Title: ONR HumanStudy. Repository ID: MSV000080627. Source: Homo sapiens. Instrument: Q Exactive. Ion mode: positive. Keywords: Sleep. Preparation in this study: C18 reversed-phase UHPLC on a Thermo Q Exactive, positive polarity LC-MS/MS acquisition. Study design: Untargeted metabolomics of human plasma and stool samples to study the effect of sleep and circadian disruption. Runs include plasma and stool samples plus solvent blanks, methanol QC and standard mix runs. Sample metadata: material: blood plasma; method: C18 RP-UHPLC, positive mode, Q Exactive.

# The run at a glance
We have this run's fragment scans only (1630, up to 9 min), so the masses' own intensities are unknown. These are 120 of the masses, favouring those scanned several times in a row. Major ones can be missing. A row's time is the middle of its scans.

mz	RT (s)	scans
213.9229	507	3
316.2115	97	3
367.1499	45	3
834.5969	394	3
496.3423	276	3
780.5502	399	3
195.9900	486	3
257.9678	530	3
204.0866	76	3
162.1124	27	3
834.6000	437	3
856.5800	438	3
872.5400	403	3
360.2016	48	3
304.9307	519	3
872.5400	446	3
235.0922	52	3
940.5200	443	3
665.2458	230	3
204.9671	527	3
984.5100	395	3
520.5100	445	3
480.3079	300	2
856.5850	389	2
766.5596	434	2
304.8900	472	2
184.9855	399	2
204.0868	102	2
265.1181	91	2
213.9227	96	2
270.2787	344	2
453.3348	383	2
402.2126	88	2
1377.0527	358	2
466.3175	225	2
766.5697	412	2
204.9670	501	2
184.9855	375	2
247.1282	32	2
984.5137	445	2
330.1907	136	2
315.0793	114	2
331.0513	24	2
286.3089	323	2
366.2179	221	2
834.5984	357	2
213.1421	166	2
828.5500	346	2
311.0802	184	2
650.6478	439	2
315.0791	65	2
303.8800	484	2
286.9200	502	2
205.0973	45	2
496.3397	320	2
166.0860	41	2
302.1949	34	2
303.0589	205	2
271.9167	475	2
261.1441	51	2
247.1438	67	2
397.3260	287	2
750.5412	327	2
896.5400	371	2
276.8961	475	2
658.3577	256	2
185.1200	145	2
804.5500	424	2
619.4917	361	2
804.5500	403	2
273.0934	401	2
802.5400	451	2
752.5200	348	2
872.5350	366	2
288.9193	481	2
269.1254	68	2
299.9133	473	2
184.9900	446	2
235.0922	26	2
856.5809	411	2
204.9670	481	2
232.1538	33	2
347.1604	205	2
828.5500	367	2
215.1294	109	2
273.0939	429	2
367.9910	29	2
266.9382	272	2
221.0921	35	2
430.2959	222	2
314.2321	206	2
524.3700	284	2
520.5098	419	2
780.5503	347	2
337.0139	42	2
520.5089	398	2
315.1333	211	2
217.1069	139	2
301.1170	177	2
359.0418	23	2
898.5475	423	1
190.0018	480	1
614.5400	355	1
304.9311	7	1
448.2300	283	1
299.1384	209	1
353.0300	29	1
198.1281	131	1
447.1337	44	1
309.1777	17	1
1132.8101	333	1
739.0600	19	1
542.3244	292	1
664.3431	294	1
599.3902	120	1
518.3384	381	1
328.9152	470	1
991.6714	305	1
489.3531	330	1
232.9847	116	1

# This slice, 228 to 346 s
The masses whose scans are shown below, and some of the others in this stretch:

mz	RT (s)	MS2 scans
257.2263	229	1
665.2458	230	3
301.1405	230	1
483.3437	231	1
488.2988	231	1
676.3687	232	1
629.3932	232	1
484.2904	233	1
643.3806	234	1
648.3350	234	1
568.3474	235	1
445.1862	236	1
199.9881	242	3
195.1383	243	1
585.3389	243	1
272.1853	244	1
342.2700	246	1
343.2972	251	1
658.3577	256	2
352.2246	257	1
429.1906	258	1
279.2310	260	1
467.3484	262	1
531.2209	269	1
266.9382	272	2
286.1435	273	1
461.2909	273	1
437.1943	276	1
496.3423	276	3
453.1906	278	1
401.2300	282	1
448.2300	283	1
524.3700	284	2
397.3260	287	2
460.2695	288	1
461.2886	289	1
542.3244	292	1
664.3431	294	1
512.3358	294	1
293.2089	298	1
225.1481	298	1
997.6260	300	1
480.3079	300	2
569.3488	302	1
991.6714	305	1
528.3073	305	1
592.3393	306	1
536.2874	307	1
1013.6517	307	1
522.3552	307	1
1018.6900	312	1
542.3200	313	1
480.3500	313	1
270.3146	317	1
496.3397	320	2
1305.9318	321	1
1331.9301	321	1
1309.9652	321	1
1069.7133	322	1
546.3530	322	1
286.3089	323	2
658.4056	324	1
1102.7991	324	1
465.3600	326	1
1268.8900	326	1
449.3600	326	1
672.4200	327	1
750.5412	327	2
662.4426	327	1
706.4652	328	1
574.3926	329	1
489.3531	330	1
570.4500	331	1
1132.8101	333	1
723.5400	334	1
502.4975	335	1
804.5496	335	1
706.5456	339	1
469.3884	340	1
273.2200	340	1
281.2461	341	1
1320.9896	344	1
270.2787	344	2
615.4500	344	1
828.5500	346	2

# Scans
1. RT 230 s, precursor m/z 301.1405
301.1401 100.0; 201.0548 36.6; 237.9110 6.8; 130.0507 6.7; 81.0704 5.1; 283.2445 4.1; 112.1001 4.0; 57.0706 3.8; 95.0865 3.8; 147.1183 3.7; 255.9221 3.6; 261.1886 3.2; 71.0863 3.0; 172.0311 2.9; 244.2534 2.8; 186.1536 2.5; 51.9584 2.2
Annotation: Tentative composition C13H21N2O6+. This spectrum alone may not be enough to confirm it. (p = 0.59).
Peaks: 301.1401 = precursor | 201.0548 = C12H9O3+ | 130.0507 = C5H8NO3+ | 95.0865 = C7H11+ | 81.0704 = C6H9+ | 71.0863 = C5H11+ | 57.0706 = C4H9+

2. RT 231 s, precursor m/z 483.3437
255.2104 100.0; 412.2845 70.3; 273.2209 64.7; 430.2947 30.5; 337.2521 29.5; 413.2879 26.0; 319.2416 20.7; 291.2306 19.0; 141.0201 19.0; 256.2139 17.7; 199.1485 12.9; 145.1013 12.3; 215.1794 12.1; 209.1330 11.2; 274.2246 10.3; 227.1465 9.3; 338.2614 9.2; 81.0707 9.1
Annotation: Tentative composition C26H47N2O6+. (p = 0.58).
Peaks: 430.2947 = C26H40NO4+ (2 H2O + NH3 lost) | 412.2845 = C26H38NO3+ | 337.2521 = C24H33O+ | 319.2416 = C24H31+ | 291.2306 = C19H31O2+ | 273.2209 = C19H29O+ | 255.2104 = C19H27+ | 215.1794 = C16H23+ | 209.1330 = C16H17+ | 199.1485 = C15H19+ | 145.1013 = C11H13+ | 81.0707 = C6H9+

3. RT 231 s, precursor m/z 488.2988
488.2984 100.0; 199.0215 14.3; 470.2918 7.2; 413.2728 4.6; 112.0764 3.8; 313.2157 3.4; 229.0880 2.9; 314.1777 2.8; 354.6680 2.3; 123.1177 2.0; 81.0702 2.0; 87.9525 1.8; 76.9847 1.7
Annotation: Tentative composition C26H43NNaO6+. (p = 0.62).
Candidates for C26H43NO6 [M+Na]+, with the chance of each: CC(CCC(=O)NCC(=O)O)C1CCC2C3CC(O)C4CC(O)CCC4(C)C3CC(O)C12C (0.07) | CC(CCC(=O)NCC(=O)O)C1CCC2C3(O)CCC4CC(O)CCC4(C)C3CC(O)C12C (0.07) | CC(CCC(=O)O)C1CCC2C3C(O)CC4CC(OC(=O)CN)CCC4(C)C3CC(O)C12C (0.05) | glycohyocholic acid, CC(CCC(=O)NCC(=O)O)C1CCC2C3C(O)C(O)C4CC(O)CCC4(C)C3CCC12C (0.03) | none of these (0.78)
Peaks: 488.2984 = precursor | 199.0215 = C6H8NaO6+ | 123.1177 = C9H15+ | 112.0764 = C6H10NO+ | 81.0702 = C6H9+

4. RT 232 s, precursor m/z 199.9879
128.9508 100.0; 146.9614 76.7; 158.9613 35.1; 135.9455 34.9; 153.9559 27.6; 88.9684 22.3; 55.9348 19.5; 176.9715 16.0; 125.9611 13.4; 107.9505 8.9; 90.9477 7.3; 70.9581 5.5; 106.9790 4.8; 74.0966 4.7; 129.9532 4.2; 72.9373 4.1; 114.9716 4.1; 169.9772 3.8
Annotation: Likely inorganic or metal-containing ion. (p = 0.80)

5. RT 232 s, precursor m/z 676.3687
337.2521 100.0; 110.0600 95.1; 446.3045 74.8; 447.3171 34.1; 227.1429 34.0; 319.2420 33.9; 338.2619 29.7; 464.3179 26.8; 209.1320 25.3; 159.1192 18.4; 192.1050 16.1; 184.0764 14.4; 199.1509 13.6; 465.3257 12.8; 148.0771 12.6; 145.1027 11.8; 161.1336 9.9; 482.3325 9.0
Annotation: Tentative composition C36H54NO11+. (p = 0.55).
Peaks: 465.3257 = C30H43NO3+• | 464.3179 = C30H42NO3+ | 446.3045 = C30H40NO2+ | 338.2619 = C24H34O+• | 337.2521 = C24H33O+ | 319.2420 = C24H31+ | 227.1429 = C16H19O+ | 209.1320 = C16H17+ | 184.0764 = C12H10NO+ | 110.0600 = C6H8NO+

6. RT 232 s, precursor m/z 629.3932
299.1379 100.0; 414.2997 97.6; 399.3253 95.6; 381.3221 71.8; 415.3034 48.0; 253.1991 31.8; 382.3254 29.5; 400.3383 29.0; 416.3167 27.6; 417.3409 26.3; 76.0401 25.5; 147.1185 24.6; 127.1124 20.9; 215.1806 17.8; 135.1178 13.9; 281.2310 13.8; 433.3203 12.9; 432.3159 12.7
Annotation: Tentative composition C33H57O11+. A better scan would help confirm this.

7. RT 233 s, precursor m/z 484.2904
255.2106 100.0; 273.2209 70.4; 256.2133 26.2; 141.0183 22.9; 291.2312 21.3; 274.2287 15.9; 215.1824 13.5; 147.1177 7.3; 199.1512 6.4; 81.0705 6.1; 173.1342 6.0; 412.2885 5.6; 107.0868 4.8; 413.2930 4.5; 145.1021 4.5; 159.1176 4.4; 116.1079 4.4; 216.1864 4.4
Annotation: [M+NH4]+ of C25H38O8; probably Androsterone glucuronide, CC12CCC3C(CCC4CC(OC5OC(C(=O)O)C(O)C(O)C5O)CCC43C)C1CCC2=O or a near isomer. (p = 0.73).
Peaks: 291.2312 = C19H31O2+ | 274.2287 = C19H30O+• | 273.2209 = C19H29O+ | 255.2106 = C19H27+ | 159.1176 = C12H15+ | 147.1177 = C11H15+ | 145.1021 = C11H13+ | 141.0183 = C6H5O4+ | 81.0705 = C6H9+

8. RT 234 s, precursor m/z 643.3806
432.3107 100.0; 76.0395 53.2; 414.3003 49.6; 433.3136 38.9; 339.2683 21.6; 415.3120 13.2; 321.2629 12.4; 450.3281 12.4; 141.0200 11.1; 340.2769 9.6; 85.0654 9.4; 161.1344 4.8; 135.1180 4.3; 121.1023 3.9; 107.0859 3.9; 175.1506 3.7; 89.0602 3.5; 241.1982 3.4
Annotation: [M+NH4]+ of C32H51NO11; a weak lead is Glycochenodeoxycholic acid 3-glucuronide, CC(CCC(=O)NCC(=O)O)C1CCC2C3C(O)CC4CC(OC5OC(C(=O)O)C(O)C(O)C5O)CCC4(C)C3CCC12C or something close to it. (p = 0.52).
Candidates for C32H51NO11 [M+NH4]+, with the chance of each: Glycochenodeoxycholic acid 3-glucuronide, CC(CCC(=O)NCC(=O)O)C1CCC2C3C(O)CC4CC(OC5OC(C(=O)O)C(O)C(O)C5O)CCC4(C)C3CCC12C (0.33) | none of these (0.67)
Peaks: 432.3107 = C26H42NO4+ | 415.3120 = C29H39N2+ | 414.3003 = C26H40NO3+ | 339.2683 = C24H35O+ | 321.2629 = C17H37O5+ | 85.0654 = C5H9O+ | 76.0395 = C2H6NO2+

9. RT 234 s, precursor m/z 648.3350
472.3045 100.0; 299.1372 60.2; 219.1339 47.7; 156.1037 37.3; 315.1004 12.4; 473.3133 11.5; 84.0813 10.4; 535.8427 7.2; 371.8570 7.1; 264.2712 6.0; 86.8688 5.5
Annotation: Comes out with scan 8, and together they fit one molecule, C32H51NO11, as [M+NH4]+ there and [M+Na]+ here. So this ion is probably C32H51NNaO11+.
Candidates for C32H51NO11 [M+Na]+, with the chance of each: Glycochenodeoxycholic acid 3-glucuronide, CC(CCC(=O)NCC(=O)O)C1CCC2C3C(O)CC4CC(OC5OC(C(=O)O)C(O)C(O)C5O)CCC4(C)C3CCC12C (0.10) | CC(CCC(=O)NCC(=O)O)C1CCC2C3CCC4CC(OC5OC(C(=O)O)C(O)C(O)C5O)CCC4(C)C3CC(O)C12C (in silico) (0.05) | none of these (0.85)
Peaks: 299.1372 = C14H21NO6+• | 84.0813 = C5H10N+

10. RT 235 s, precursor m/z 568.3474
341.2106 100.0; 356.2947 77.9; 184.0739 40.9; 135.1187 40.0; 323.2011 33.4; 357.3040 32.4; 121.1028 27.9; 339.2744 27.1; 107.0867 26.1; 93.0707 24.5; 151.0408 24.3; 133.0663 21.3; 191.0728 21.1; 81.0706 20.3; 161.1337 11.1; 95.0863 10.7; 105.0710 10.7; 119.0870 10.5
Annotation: Low-mass fragments fit 105.0710 C8H9+, 95.0863 C7H11+, 93.0707 C7H9+, 81.0706 C6H9+.

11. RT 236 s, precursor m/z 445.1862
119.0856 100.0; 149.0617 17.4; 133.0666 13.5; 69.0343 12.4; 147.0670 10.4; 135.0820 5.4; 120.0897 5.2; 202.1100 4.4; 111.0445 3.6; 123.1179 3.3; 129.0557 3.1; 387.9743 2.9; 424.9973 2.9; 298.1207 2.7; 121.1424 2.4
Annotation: Ion C24H29O8+, likely [M+H]+ of C24H28O8; structure open. A better scan would help confirm this. (p = 0.81).
Peaks: 119.0856 = C9H11+ | 69.0343 = C4H5O+

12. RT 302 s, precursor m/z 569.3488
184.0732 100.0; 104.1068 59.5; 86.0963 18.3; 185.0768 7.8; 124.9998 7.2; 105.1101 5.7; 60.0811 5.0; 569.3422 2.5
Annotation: Low-mass fragments fit 104.1068 C5H14NO+, 86.0963 C5H12N+, 60.0811 C3H10N+.

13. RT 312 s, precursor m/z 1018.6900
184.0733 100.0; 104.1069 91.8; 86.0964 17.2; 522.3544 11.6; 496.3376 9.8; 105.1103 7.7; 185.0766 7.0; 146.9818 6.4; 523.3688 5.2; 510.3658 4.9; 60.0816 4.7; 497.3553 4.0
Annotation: Low-mass fragments fit 104.1069 C5H14NO+, 86.0964 C5H12N+.

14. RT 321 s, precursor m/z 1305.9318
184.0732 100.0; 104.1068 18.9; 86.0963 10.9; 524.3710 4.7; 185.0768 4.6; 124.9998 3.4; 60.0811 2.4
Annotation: Low-mass fragments fit 104.1068 C5H14NO+, 86.0963 C5H12N+.

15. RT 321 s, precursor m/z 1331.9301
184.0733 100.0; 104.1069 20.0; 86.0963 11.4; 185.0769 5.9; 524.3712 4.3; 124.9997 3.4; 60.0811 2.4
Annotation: Low-mass fragments fit 104.1069 C5H14NO+, 86.0963 C5H12N+.

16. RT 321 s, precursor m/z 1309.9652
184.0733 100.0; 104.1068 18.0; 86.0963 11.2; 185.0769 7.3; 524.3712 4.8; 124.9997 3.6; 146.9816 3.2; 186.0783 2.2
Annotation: Low-mass fragments fit 104.1068 C5H14NO+, 86.0963 C5H12N+.

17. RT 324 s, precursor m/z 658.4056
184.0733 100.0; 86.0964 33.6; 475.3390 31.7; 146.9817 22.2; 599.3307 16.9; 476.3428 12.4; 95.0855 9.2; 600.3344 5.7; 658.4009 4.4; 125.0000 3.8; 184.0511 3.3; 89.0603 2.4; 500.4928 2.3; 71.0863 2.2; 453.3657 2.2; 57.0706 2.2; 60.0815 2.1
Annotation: Mass differences fit C3H9N to 599.3307. Low-mass fragments fit 95.0855 C7H11+, 86.0964 C5H12N+.

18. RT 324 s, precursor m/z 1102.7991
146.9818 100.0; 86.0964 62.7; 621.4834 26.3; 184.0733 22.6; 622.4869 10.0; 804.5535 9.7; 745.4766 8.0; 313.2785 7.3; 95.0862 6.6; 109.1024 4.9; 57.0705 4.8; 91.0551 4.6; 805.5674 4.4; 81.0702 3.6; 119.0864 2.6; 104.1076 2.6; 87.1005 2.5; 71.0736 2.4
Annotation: Ion C60H112NO16+, likely [2M+NH4]+ of C30H54O8; structure open. This ion alone may not settle the call. (p = 0.90).
Peaks: 805.5674 = C43H81O13+ | 745.4766 = C39H69O13+ | 95.0862 = C7H11+ | 91.0551 = C7H7+ | 86.0964 = C5H12N+ | 57.0705 = C4H9+

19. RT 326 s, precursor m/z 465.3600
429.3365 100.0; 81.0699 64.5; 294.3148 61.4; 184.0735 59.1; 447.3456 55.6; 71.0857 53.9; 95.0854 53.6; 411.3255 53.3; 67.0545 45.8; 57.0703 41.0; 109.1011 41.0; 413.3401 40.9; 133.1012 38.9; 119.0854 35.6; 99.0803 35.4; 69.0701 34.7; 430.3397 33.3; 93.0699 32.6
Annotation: Low-mass fragments fit 133.1012 C10H13+, 119.0854 C9H11+, 109.1011 C8H13+, 95.0854 C7H11+, 93.0699 C7H9+, 81.0699 C6H9+, 71.0857 C5H11+, 69.0701 C5H9+, 67.0545 C5H7+, 57.0703 C4H9+.

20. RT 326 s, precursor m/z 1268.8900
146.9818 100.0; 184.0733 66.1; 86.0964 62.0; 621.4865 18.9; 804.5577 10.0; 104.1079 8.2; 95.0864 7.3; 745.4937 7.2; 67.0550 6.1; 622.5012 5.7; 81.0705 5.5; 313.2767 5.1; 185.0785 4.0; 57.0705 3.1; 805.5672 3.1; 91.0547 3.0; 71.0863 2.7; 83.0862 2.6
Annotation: Low-mass fragments fit 104.1079 C5H14NO+, 95.0864 C7H11+, 86.0964 C5H12N+, 81.0705 C6H9+, 67.0550 C5H7+.

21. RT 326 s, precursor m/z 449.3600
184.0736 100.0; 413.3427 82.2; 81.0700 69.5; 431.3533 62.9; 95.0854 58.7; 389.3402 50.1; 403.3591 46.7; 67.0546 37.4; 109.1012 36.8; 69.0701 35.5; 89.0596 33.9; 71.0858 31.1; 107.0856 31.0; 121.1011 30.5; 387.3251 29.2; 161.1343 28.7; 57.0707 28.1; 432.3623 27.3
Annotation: Mass differences fit C2H4O2 to 389.3402. Low-mass fragments fit 121.1011 C9H13+, 109.1012 C8H13+, 107.0856 C8H11+, 95.0854 C7H11+, 89.0596 C4H9O2+, 81.0700 C6H9+, 71.0858 C5H11+, 69.0701 C5H9+, 67.0546 C5H7+, 57.0707 C4H9+.

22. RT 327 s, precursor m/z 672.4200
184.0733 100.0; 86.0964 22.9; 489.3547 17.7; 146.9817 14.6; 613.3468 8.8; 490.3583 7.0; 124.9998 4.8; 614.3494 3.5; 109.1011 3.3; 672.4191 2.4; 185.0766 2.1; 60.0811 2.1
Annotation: Tentative composition C33H64NNaO9P+. (p = 0.63). Likely class: Glycerophospholipids.
Peaks: 672.4191 = precursor | 613.3468 = C30H55NaO9P+ (C3H9N lost) | 146.9817 = C2H5NaO4P+ | 86.0964 = C5H12N+

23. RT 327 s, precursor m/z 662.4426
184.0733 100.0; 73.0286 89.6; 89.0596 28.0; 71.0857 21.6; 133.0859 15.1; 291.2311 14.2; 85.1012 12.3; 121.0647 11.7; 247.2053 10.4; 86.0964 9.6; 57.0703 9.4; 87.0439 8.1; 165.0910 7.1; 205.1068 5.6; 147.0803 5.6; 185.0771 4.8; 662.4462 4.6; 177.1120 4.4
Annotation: Low-mass fragments fit 89.0596 C4H9O2+, 87.0439 C4H7O2+, 86.0964 C5H12N+, 85.1012 C6H13+, 73.0286 C3H5O2+, 71.0857 C5H11+, 57.0703 C4H9+.

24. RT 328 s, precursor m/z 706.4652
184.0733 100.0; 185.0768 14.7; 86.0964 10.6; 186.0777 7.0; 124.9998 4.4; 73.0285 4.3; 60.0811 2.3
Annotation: Composition C36H69NO10P+; not identified further. (p = 0.98). Likely class: Glycerophospholipids.
Peaks: 184.0733 = C5H15NO4P+ | 124.9998 = C2H6O4P+ | 86.0964 = C5H12N+ | 73.0285 = C3H5O2+

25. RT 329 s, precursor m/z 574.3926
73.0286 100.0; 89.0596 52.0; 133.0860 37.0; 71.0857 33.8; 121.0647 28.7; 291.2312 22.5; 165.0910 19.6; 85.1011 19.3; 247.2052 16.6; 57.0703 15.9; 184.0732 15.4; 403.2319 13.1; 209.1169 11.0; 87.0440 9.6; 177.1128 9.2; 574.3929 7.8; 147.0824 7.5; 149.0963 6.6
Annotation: [M+NH4]+ of C30H52O9; a weak lead is CCCCCCCCCc1ccc(OCCOCCOCCOCCOCCOCCOCCC(=O)O)cc1 or something close to it. (p = 0.52).
Candidates for C30H52O9 [M+NH4]+, with the chance of each: CCCCCCCCCc1ccc(OCCOCCOCCOCCOCCOCCOCCC(=O)O)cc1 (0.21) | CCCCCCCCCc1ccc(OCCOCCOCCOCCOCCOCCOCCOC=O)cc1 (in silico) (0.05) | none of these (0.74)
Peaks: 574.3929 = precursor | 403.2319 = C20H35O8+ | 291.2312 = C19H31O2+ | 247.2052 = C17H27O+ | 209.1169 = C12H17O3+ | 177.1128 = C8H17O4+ | 165.0910 = C10H13O2+ | 149.0963 = C10H13O+ | 133.0860 = C6H13O3+ | 121.0647 = C8H9O+ | 89.0596 = C4H9O2+ | 87.0440 = C4H7O2+ | 85.1011 = C6H13+ | 73.0286 = C3H5O2+ | 71.0857 = C5H11+ | 57.0703 = C4H9+

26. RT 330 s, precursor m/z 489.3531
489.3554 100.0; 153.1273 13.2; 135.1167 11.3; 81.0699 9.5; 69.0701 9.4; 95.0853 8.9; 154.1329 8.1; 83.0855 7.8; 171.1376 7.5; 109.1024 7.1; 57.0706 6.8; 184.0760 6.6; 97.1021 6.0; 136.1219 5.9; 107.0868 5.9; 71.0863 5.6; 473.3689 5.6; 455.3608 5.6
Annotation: Low-mass fragments fit 135.1167 C10H15+, 97.1021 C7H13+, 95.0853 C7H11+, 83.0855 C6H11+, 81.0699 C6H9+, 71.0863 C5H11+, 69.0701 C5H9+, 57.0706 C4H9+.

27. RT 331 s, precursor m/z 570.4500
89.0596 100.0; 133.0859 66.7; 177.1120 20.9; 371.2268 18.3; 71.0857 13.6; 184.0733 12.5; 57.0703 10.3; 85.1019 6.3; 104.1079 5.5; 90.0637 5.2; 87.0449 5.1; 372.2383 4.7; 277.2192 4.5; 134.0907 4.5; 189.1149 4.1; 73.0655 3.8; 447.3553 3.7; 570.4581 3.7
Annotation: Low-mass fragments fit 104.1079 C5H14NO+, 89.0596 C4H9O2+, 87.0449 C4H7O2+, 85.1019 C6H13+, 71.0857 C5H11+, 57.0703 C4H9+. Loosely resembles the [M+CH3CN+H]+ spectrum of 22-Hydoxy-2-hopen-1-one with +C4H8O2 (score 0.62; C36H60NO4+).

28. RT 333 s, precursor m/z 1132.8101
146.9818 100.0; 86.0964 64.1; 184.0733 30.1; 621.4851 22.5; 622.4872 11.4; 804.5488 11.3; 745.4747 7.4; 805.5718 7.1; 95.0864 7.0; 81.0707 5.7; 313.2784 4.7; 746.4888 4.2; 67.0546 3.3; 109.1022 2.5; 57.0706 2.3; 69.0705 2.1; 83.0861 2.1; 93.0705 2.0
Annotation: Low-mass fragments fit 95.0864 C7H11+, 86.0964 C5H12N+, 81.0707 C6H9+.

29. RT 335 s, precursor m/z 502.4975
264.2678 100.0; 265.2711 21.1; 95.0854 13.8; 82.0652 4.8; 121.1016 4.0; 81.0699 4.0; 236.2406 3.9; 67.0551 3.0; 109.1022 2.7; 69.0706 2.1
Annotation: Likely the lipid Cer 34:1;O2 (C34H67NO3, [M+H-2H2O]+). (p = 0.90).
Peaks: 264.2678 = C18H34N+ | 121.1016 = C9H13+ | 95.0854 = C7H11+ | 82.0652 = C5H8N+

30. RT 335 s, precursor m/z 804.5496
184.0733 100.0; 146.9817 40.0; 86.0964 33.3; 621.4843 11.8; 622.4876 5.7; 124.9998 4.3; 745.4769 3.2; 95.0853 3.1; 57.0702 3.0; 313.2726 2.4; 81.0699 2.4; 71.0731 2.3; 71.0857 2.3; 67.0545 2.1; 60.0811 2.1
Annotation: Tentative composition C44H80NNaO8P+. (p = 0.88). Likely class: Glycerophospholipids.
Peaks: 146.9817 = C2H5NaO4P+ | 86.0964 = C5H12N+

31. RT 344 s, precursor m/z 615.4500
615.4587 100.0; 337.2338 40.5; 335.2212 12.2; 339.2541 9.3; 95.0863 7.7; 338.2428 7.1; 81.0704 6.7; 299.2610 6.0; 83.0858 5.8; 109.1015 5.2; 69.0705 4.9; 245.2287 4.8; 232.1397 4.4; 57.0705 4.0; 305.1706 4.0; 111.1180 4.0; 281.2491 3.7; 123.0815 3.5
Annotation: Low-mass fragments fit 123.0815 C8H11O+, 109.1015 C8H13+, 95.0863 C7H11+, 83.0858 C6H11+, 81.0704 C6H9+, 69.0705 C5H9+, 57.0705 C4H9+.

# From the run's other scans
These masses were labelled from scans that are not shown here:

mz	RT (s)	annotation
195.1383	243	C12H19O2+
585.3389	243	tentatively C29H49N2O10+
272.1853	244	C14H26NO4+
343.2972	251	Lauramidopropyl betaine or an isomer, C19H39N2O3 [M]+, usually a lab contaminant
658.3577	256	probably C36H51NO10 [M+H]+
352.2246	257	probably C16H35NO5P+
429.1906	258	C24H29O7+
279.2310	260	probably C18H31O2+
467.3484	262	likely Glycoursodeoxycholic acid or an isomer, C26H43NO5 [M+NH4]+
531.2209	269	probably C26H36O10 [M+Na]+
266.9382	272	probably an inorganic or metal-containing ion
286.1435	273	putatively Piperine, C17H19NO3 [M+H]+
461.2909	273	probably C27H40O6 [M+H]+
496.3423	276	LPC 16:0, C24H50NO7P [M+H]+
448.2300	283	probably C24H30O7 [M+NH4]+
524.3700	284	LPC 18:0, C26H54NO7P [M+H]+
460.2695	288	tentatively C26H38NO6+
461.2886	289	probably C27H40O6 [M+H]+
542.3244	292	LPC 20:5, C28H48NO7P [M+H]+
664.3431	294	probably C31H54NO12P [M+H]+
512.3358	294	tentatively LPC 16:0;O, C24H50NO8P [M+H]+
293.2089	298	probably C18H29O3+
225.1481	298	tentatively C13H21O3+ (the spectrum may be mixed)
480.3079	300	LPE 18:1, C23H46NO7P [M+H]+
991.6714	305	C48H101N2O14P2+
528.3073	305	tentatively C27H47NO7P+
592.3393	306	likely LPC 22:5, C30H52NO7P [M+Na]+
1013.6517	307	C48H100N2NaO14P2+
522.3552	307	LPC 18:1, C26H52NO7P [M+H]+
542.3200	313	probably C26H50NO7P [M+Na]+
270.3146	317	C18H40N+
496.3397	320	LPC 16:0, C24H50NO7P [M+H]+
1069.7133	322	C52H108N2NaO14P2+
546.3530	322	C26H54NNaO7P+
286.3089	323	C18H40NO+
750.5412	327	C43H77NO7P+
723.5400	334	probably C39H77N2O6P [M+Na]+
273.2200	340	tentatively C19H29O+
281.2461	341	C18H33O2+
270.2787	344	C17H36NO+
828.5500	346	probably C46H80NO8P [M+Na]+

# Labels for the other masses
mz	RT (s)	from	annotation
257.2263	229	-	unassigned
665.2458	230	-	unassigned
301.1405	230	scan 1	tentatively C13H21N2O6+
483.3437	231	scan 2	tentatively C26H47N2O6+
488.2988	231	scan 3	tentatively C26H43NNaO6+
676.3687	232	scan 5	tentatively C36H54NO11+
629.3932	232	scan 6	tentatively C33H57O11+
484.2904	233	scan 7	likely Androsterone glucuronide or an isomer, C25H38O8 [M+NH4]+
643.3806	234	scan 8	tentatively Glycochenodeoxycholic acid 3-glucuronide or an isomer, C32H51NO11 [M+NH4]+
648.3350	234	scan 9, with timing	probably [M+Na]+ of the molecule that gives 643.3806 (tentatively Glycochenodeoxycholic acid 3-glucuronide or an isomer)
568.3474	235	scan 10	unassigned
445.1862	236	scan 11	probably C24H28O8 [M+H]+
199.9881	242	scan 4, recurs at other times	probably an inorganic or metal-containing ion (perhaps background, or a peak's tail)
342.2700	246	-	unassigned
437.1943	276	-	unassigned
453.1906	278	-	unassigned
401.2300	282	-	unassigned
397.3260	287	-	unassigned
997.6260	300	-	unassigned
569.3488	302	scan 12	unassigned
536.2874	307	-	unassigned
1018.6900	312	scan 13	unassigned
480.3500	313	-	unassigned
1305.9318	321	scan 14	unassigned
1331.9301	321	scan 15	unassigned
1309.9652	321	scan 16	unassigned
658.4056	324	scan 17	unassigned
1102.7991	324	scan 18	probably C30H54O8 [2M+NH4]+
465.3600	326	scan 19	unassigned
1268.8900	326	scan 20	unassigned
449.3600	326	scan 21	unassigned
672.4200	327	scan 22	tentatively C33H64NNaO9P+
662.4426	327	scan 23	unassigned
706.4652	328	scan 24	C36H69NO10P+
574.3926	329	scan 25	tentatively CCCCCCCCCc1ccc(OCCOCCOCCOCCOCCOCCOCCC(=O)O)cc1 or an isomer, C30H52O9 [M+NH4]+, usually a lab contaminant
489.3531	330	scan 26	unassigned
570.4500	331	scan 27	unassigned
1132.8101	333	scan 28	unassigned
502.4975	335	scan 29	likely Cer 34:1;O2, C34H67NO3 [M+H-2H2O]+
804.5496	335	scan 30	tentatively C44H80NNaO8P+
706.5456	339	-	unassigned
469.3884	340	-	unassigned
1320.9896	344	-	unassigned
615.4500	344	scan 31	unassigned

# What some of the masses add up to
- At 234 s, 2 masses probably come from one molecule, tentatively Glycochenodeoxycholic acid 3-glucuronide or an isomer (C32H51NO11): 643.3806 [M+NH4]+ and 648.3350 [M+Na]+.